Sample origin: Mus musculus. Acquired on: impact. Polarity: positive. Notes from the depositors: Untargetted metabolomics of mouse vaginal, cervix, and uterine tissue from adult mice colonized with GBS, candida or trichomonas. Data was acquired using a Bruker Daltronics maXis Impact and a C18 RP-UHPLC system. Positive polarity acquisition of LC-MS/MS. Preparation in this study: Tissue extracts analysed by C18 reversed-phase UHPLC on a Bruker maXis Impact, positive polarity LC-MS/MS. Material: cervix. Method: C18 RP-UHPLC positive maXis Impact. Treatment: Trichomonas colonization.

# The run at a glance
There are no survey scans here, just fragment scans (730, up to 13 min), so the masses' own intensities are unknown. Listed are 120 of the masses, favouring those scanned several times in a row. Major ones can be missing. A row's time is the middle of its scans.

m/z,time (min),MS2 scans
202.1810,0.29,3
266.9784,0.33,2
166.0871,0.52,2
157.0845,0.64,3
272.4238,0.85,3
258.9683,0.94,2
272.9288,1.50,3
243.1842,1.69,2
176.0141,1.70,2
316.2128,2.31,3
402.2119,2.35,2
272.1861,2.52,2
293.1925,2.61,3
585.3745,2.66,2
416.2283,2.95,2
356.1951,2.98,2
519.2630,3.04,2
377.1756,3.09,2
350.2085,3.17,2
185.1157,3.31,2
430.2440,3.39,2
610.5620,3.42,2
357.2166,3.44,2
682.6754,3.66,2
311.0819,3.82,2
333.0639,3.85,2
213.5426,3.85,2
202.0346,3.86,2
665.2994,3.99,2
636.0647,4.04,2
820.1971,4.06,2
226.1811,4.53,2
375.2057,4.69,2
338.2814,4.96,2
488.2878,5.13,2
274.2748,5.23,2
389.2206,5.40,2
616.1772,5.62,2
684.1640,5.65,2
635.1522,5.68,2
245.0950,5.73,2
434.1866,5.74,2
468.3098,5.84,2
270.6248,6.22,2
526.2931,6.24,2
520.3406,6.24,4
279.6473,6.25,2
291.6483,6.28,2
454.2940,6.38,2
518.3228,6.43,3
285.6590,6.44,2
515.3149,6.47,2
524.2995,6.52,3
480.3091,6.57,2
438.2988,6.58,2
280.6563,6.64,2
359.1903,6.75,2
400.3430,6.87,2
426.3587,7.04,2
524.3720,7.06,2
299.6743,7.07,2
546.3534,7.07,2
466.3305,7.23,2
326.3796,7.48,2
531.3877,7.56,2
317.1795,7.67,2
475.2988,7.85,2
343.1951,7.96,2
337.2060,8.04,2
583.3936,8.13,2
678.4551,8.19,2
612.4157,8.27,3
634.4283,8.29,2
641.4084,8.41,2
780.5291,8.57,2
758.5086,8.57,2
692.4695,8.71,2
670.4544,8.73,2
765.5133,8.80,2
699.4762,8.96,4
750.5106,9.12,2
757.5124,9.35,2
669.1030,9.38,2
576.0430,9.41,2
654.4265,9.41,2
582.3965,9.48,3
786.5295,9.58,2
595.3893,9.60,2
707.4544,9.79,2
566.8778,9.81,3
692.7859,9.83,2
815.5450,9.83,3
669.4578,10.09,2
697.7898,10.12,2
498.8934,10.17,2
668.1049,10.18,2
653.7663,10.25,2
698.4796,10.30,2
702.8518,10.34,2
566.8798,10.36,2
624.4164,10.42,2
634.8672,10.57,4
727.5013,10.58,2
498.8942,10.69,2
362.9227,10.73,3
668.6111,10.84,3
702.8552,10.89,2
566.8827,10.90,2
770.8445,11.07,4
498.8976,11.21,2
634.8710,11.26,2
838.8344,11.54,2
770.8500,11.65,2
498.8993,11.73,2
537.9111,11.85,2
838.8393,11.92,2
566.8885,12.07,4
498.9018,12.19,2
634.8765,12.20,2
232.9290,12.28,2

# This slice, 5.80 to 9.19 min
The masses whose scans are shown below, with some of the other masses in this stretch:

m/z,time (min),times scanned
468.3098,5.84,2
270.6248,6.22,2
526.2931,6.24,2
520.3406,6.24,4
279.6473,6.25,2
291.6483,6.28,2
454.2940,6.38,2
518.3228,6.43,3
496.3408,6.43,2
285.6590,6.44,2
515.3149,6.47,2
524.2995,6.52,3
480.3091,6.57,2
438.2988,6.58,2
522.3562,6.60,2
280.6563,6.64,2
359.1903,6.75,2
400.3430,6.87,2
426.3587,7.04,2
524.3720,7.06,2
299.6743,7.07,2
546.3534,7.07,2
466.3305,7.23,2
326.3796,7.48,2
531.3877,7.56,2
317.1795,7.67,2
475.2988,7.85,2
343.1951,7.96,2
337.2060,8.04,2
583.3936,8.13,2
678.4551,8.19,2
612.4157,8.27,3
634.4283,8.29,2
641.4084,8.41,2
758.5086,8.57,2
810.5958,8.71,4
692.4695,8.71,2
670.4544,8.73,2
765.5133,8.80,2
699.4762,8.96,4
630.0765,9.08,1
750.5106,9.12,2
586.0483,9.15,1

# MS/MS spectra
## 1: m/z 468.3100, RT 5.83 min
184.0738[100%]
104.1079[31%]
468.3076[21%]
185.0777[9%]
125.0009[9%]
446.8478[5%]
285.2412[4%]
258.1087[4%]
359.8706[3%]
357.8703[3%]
Level 3: LPC 14:0 | C22H46NO7P | [M+H]+.
Assigned peaks:
468.3076 precursor
184.0738 C5H15NO4P+
125.0009 C2H6O4P+
104.1079 C5H14NO+

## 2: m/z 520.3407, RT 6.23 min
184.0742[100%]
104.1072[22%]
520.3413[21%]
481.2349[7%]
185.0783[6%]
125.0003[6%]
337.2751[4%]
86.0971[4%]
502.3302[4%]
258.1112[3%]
Fragments are those of a lysophosphatidylcholine. Mass fits LPC 18:2, C26H50NO7P, as [M+H]+.
Assigned peaks:
520.3413 precursor
337.2751 C21H37O3+
184.0742 C5H15NO4P+
125.0003 C2H6O4P+
104.1072 C5H14NO+
86.0971 C5H12N+

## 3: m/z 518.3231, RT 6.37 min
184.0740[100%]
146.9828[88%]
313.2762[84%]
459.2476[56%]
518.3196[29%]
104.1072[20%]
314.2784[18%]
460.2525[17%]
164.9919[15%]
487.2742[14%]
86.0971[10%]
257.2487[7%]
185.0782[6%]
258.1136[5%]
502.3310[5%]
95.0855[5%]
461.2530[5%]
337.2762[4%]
Ion formula C24H50NNaO7P+; adduct and structure open. Likely class: Glycerophospholipids.
Assigned peaks:
518.3196 precursor
337.2762 C21H37O3+
313.2762 C19H37O3+
257.2487 C16H33O2+
146.9828 C2H5NaO4P+
104.1072 C5H14NO+
95.0855 C7H11+
86.0971 C5H12N+

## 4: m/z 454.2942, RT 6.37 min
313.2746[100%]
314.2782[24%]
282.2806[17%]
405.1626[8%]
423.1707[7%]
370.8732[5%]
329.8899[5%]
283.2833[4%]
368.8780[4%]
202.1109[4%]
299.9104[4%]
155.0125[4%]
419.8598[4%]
LPE 16:0, C21H44NO7P, [M+H]+; lysophosphatidylethanolamine by its class-specific fragments.
Assigned peaks:
313.2746 C19H37O3+
282.2806 C18H36NO+

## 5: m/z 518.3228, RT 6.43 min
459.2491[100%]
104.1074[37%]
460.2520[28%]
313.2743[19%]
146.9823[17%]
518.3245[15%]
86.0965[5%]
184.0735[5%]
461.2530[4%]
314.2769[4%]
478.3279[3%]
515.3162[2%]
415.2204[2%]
Tentative: LPC 16:0 (C24H50NO7P, [M+Na]+). The spectrum gives chain length, not branching or attachment site.
Assigned peaks:
518.3245 precursor
459.2491 C21H41NaO7P+ (C3H9N lost)
313.2743 C19H37O3+
146.9823 C2H5NaO4P+
104.1074 C5H14NO+
86.0965 C5H12N+

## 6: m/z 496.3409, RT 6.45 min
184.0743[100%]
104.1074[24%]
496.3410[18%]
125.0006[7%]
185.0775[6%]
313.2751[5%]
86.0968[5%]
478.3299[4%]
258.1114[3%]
Appears at about the same time as scan 5, and the two masses fit one molecule, C24H50NO7P, as [M+Na]+ there and [M+H]+ here. [M+H]+ of LPC 16:0, C24H50NO7P (rule-based lipid annotation).
Assigned peaks:
496.3410 precursor
478.3299 C24H49NO6P+ (H2O lost)
313.2751 C19H37O3+
184.0743 C5H15NO4P+
125.0006 C2H6O4P+
104.1074 C5H14NO+
86.0968 C5H12N+

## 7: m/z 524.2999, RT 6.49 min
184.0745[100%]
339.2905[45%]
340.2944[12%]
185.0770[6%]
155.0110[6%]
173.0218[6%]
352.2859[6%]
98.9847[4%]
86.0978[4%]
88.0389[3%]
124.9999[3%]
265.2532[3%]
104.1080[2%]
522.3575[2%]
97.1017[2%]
Lipid LPS 18:1 (C24H46NO9P, [M+H]+); chains and positions are not fixed.
Assigned peaks:
352.2859 C21H38NO3+
339.2905 C21H39O3+
184.0745 C5H15NO4P+
173.0218 C3H10O6P+
155.0110 C3H8O5P+
98.9847 H4O4P+

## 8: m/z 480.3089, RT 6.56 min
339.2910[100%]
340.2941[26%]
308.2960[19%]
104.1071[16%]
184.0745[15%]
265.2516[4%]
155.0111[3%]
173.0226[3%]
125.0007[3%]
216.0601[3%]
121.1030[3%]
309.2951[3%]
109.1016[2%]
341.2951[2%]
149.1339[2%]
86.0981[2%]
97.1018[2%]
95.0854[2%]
Ion formula C23H47NO7P+; adduct and structure open. Likely class: Glycerophospholipids.
Assigned peaks:
339.2910 C21H39O3+
308.2960 C20H38NO+
184.0745 C5H15NO4P+
104.1071 C5H14NO+

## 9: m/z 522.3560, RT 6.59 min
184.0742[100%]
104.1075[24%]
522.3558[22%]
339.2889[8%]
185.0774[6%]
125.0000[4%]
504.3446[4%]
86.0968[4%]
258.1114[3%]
Lipid: LPC 18:1 (C26H52NO7P, [M+H]+). The chain is known only by its carbons and double bonds.
Assigned peaks:
522.3558 precursor
504.3446 C26H51NO6P+ (H2O lost)
184.0742 C5H15NO4P+
125.0000 C2H6O4P+
104.1075 C5H14NO+

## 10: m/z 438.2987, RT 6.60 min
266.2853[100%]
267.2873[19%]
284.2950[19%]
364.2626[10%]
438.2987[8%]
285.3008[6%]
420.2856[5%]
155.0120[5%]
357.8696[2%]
Likely formula C21H44NO6P ([M+H]+, ion C21H45NO6P+). Likely class: Glycerophospholipids.
Assigned peaks:
438.2987 precursor
364.2626 C18H39NO4P+ (C3H6O2 lost)
284.2950 C18H38NO+
266.2853 C18H36N+

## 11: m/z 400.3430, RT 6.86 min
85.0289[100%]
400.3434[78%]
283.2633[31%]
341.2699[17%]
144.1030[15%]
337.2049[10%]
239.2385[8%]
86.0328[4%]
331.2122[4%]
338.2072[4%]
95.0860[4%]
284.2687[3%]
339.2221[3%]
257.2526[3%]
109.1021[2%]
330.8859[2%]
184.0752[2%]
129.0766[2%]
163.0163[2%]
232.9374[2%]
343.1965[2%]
Level 3: CAR 16:0 | C23H45NO4 | [M+H]+.
Assigned peaks:
400.3434 precursor
341.2699 C20H37O4+ (C3H9N lost)
283.2633 C18H35O2+
239.2385 C16H31O+
144.1030 C7H14NO2+
85.0289 C4H5O2+

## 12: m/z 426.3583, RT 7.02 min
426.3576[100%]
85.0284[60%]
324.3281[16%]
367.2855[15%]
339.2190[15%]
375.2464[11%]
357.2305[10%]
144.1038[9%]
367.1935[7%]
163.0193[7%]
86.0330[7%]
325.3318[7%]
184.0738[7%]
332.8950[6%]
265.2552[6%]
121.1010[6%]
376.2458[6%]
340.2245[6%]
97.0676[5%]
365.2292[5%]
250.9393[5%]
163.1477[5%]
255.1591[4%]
acylcarnitine; CAR 18:1; C25H47NO4; [M+H]+. The chain is known only by its carbons and double bonds.
Assigned peaks:
426.3576 precursor
367.2855 C22H39O4+ (C3H9N lost)
324.3281 C21H42NO+
255.1591 C14H23O4+
121.1010 C9H13+
85.0284 C4H5O2+

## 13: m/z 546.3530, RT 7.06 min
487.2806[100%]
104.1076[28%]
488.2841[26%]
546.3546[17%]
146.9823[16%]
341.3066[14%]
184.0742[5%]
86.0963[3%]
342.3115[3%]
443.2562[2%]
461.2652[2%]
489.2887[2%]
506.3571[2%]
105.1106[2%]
LPC 18:0, C26H54NO7P, [M+Na]+ (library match).
Assigned peaks:
546.3546 precursor
487.2806 C23H45NaO7P+ (C3H9N lost)
341.3066 C21H41O3+
146.9823 C2H5NaO4P+
104.1076 C5H14NO+
86.0963 C5H12N+

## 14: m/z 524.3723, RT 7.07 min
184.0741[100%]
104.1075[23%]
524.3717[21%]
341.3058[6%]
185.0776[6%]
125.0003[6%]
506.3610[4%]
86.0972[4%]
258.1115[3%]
Elutes with scan 13, and together they fit one molecule, C26H54NO7P, as [M+Na]+ there and [M+H]+ here. Level 3: LPC 18:0 | C26H54NO7P | [M+H]+.
Assigned peaks:
524.3717 precursor
506.3610 C26H53NO6P+ (H2O lost)
341.3058 C21H41O3+
184.0741 C5H15NO4P+
125.0003 C2H6O4P+
104.1075 C5H14NO+
86.0972 C5H12N+

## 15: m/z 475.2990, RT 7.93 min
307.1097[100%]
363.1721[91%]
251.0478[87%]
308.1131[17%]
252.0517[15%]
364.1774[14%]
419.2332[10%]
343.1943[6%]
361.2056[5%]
Likely formula C28H43O4P ([M+H]+, ion C28H44O4P+). Likely class: Organic phosphoric acids and derivatives.
Assigned peaks:
363.1721 C20H28O4P+
307.1097 C16H20O4P+
251.0478 C12H12O4P+

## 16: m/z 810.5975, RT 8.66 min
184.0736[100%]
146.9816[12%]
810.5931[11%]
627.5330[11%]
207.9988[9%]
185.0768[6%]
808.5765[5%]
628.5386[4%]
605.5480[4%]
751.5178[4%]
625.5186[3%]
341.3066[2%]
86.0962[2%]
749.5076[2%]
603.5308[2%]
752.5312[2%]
Ion formula C44H86NNaO8P+; adduct and structure open.
Assigned peaks:
810.5931 precursor
627.5330 C39H72NaO4+
605.5480 C37H74NaO4+
207.9988 C3H8NNaO6P+
146.9816 C2H5NaO4P+

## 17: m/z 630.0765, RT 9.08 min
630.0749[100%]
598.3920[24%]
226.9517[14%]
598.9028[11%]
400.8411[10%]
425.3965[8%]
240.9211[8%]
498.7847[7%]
Reads as inorganic or metal-containing ion.

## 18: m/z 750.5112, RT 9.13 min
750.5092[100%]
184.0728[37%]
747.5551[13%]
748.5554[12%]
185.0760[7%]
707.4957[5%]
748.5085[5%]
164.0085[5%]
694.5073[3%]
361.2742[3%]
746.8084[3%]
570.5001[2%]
phosphatidylcholine; PC 34:6; C42H72NO8P; [M+H]+.
Assigned peaks:
750.5092 precursor
361.2742 C23H37O3+

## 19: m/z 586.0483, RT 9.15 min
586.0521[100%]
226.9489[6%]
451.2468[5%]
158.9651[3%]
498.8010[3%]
Reads as inorganic or metal-containing ion.

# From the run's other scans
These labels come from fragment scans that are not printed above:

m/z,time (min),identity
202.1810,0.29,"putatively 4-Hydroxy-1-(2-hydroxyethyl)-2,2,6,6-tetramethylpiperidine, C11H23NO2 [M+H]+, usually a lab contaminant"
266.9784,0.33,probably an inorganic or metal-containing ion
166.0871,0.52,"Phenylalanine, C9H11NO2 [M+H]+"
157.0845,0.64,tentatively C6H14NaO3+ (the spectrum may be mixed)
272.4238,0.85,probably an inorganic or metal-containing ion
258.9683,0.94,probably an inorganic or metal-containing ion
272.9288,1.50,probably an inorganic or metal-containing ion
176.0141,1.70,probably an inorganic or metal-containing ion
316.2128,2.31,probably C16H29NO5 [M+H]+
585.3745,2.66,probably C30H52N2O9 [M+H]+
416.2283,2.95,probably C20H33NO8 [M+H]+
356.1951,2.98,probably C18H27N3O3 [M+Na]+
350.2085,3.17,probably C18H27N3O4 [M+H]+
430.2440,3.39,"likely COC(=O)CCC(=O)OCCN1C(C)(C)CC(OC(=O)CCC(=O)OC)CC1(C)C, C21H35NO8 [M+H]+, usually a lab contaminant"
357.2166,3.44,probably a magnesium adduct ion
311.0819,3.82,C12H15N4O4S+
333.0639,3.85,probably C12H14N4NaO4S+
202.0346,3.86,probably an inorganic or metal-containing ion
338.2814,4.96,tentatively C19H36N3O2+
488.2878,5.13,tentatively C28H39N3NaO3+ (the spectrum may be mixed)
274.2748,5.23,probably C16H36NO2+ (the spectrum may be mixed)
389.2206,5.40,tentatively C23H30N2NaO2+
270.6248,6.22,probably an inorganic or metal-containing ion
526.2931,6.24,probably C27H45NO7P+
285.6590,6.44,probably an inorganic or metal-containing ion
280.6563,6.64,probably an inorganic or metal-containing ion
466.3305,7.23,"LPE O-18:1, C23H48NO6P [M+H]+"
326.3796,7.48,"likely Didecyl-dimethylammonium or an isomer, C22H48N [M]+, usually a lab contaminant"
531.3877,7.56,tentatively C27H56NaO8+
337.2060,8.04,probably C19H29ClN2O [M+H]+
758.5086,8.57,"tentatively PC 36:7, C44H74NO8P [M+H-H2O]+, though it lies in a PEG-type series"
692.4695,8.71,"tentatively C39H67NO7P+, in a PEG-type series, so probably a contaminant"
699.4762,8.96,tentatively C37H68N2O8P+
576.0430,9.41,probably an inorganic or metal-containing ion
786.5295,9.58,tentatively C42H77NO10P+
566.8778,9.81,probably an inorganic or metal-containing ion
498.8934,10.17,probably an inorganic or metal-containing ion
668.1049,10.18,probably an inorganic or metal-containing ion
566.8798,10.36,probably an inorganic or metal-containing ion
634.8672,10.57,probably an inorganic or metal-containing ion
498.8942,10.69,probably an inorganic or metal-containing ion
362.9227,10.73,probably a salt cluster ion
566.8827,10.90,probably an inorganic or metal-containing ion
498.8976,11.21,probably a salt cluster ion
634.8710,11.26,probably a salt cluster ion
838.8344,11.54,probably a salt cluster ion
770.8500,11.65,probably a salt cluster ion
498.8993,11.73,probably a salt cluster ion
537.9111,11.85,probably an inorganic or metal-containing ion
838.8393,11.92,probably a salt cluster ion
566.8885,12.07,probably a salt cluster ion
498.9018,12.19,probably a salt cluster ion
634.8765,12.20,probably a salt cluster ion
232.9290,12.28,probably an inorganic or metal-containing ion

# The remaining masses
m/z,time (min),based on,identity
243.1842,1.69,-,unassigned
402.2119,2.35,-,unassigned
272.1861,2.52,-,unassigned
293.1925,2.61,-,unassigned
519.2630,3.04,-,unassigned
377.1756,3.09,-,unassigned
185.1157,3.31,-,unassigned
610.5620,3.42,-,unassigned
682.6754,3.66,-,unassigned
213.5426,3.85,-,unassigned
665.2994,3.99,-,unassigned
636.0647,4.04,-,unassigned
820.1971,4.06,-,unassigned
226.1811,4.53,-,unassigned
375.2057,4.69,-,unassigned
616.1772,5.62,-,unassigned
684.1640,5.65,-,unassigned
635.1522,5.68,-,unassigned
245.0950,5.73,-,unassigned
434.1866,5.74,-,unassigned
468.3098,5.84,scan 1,"LPC 14:0, C22H46NO7P [M+H]+"
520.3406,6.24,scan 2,"LPC 18:2, C26H50NO7P [M+H]+"
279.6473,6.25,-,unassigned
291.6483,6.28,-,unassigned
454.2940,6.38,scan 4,"LPE 16:0, C21H44NO7P [M+H]+"
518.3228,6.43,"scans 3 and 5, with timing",probably [M+Na]+ of the molecule that gives 496.3408 (LPC 16:0)
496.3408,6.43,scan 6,"LPC 16:0, C24H50NO7P [M+H]+"
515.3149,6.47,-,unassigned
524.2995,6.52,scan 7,"LPS 18:1, C24H46NO9P [M+H]+"
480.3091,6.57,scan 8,C23H47NO7P+
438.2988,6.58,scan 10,probably C21H44NO6P [M+H]+
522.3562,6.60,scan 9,"LPC 18:1, C26H52NO7P [M+H]+"
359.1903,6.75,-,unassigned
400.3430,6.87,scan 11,"CAR 16:0, C23H45NO4 [M+H]+"
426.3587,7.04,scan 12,"CAR 18:1, C25H47NO4 [M+H]+"
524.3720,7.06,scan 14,"LPC 18:0, C26H54NO7P [M+H]+"
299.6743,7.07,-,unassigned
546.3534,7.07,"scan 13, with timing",probably [M+Na]+ of the molecule that gives 524.3720 (LPC 18:0)
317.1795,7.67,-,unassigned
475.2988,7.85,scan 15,probably C28H43O4P [M+H]+
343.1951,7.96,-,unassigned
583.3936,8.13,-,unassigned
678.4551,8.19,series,"probably an ethoxylated polymer, one of a series 44.026 Da apart in neutral mass"
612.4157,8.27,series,"probably an ethoxylated polymer, one of a series 44.026 Da apart in neutral mass"
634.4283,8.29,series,"probably an ethoxylated polymer, one of a series 44.026 Da apart in neutral mass"
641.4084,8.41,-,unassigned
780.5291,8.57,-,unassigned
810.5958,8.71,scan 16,C44H86NNaO8P+
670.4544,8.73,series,"probably an ethoxylated polymer, one of a series 44.026 Da apart in neutral mass"
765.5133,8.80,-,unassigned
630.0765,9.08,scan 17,"probably an inorganic or metal-containing ion, in a PEG-type series, so probably a contaminant"
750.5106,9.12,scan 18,"PC 34:6, C42H72NO8P [M+H]+"
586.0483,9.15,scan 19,"probably an inorganic or metal-containing ion, in a PEG-type series, so probably a contaminant"
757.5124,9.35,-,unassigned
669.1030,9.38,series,"probably an ethoxylated polymer, one of a series 44.026 Da apart in neutral mass"
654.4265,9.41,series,"probably an ethoxylated polymer, one of a series 44.026 Da apart in neutral mass"
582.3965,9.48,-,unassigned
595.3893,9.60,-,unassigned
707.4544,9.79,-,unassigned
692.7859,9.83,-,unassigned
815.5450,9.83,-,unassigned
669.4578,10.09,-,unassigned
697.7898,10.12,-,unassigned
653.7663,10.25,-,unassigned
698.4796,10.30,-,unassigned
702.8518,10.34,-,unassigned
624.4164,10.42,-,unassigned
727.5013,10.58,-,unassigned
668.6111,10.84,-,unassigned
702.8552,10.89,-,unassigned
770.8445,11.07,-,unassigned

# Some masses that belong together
- At 6.43 min, 2 masses probably come from one molecule, LPC 16:0 (C24H50NO7P): 496.3408 [M+H]+ and 518.3228 [M+Na]+.
- At 7.06 min, 2 masses probably come from one molecule, LPC 18:0 (C26H54NO7P): 524.3720 [M+H]+ and 546.3534 [M+Na]+.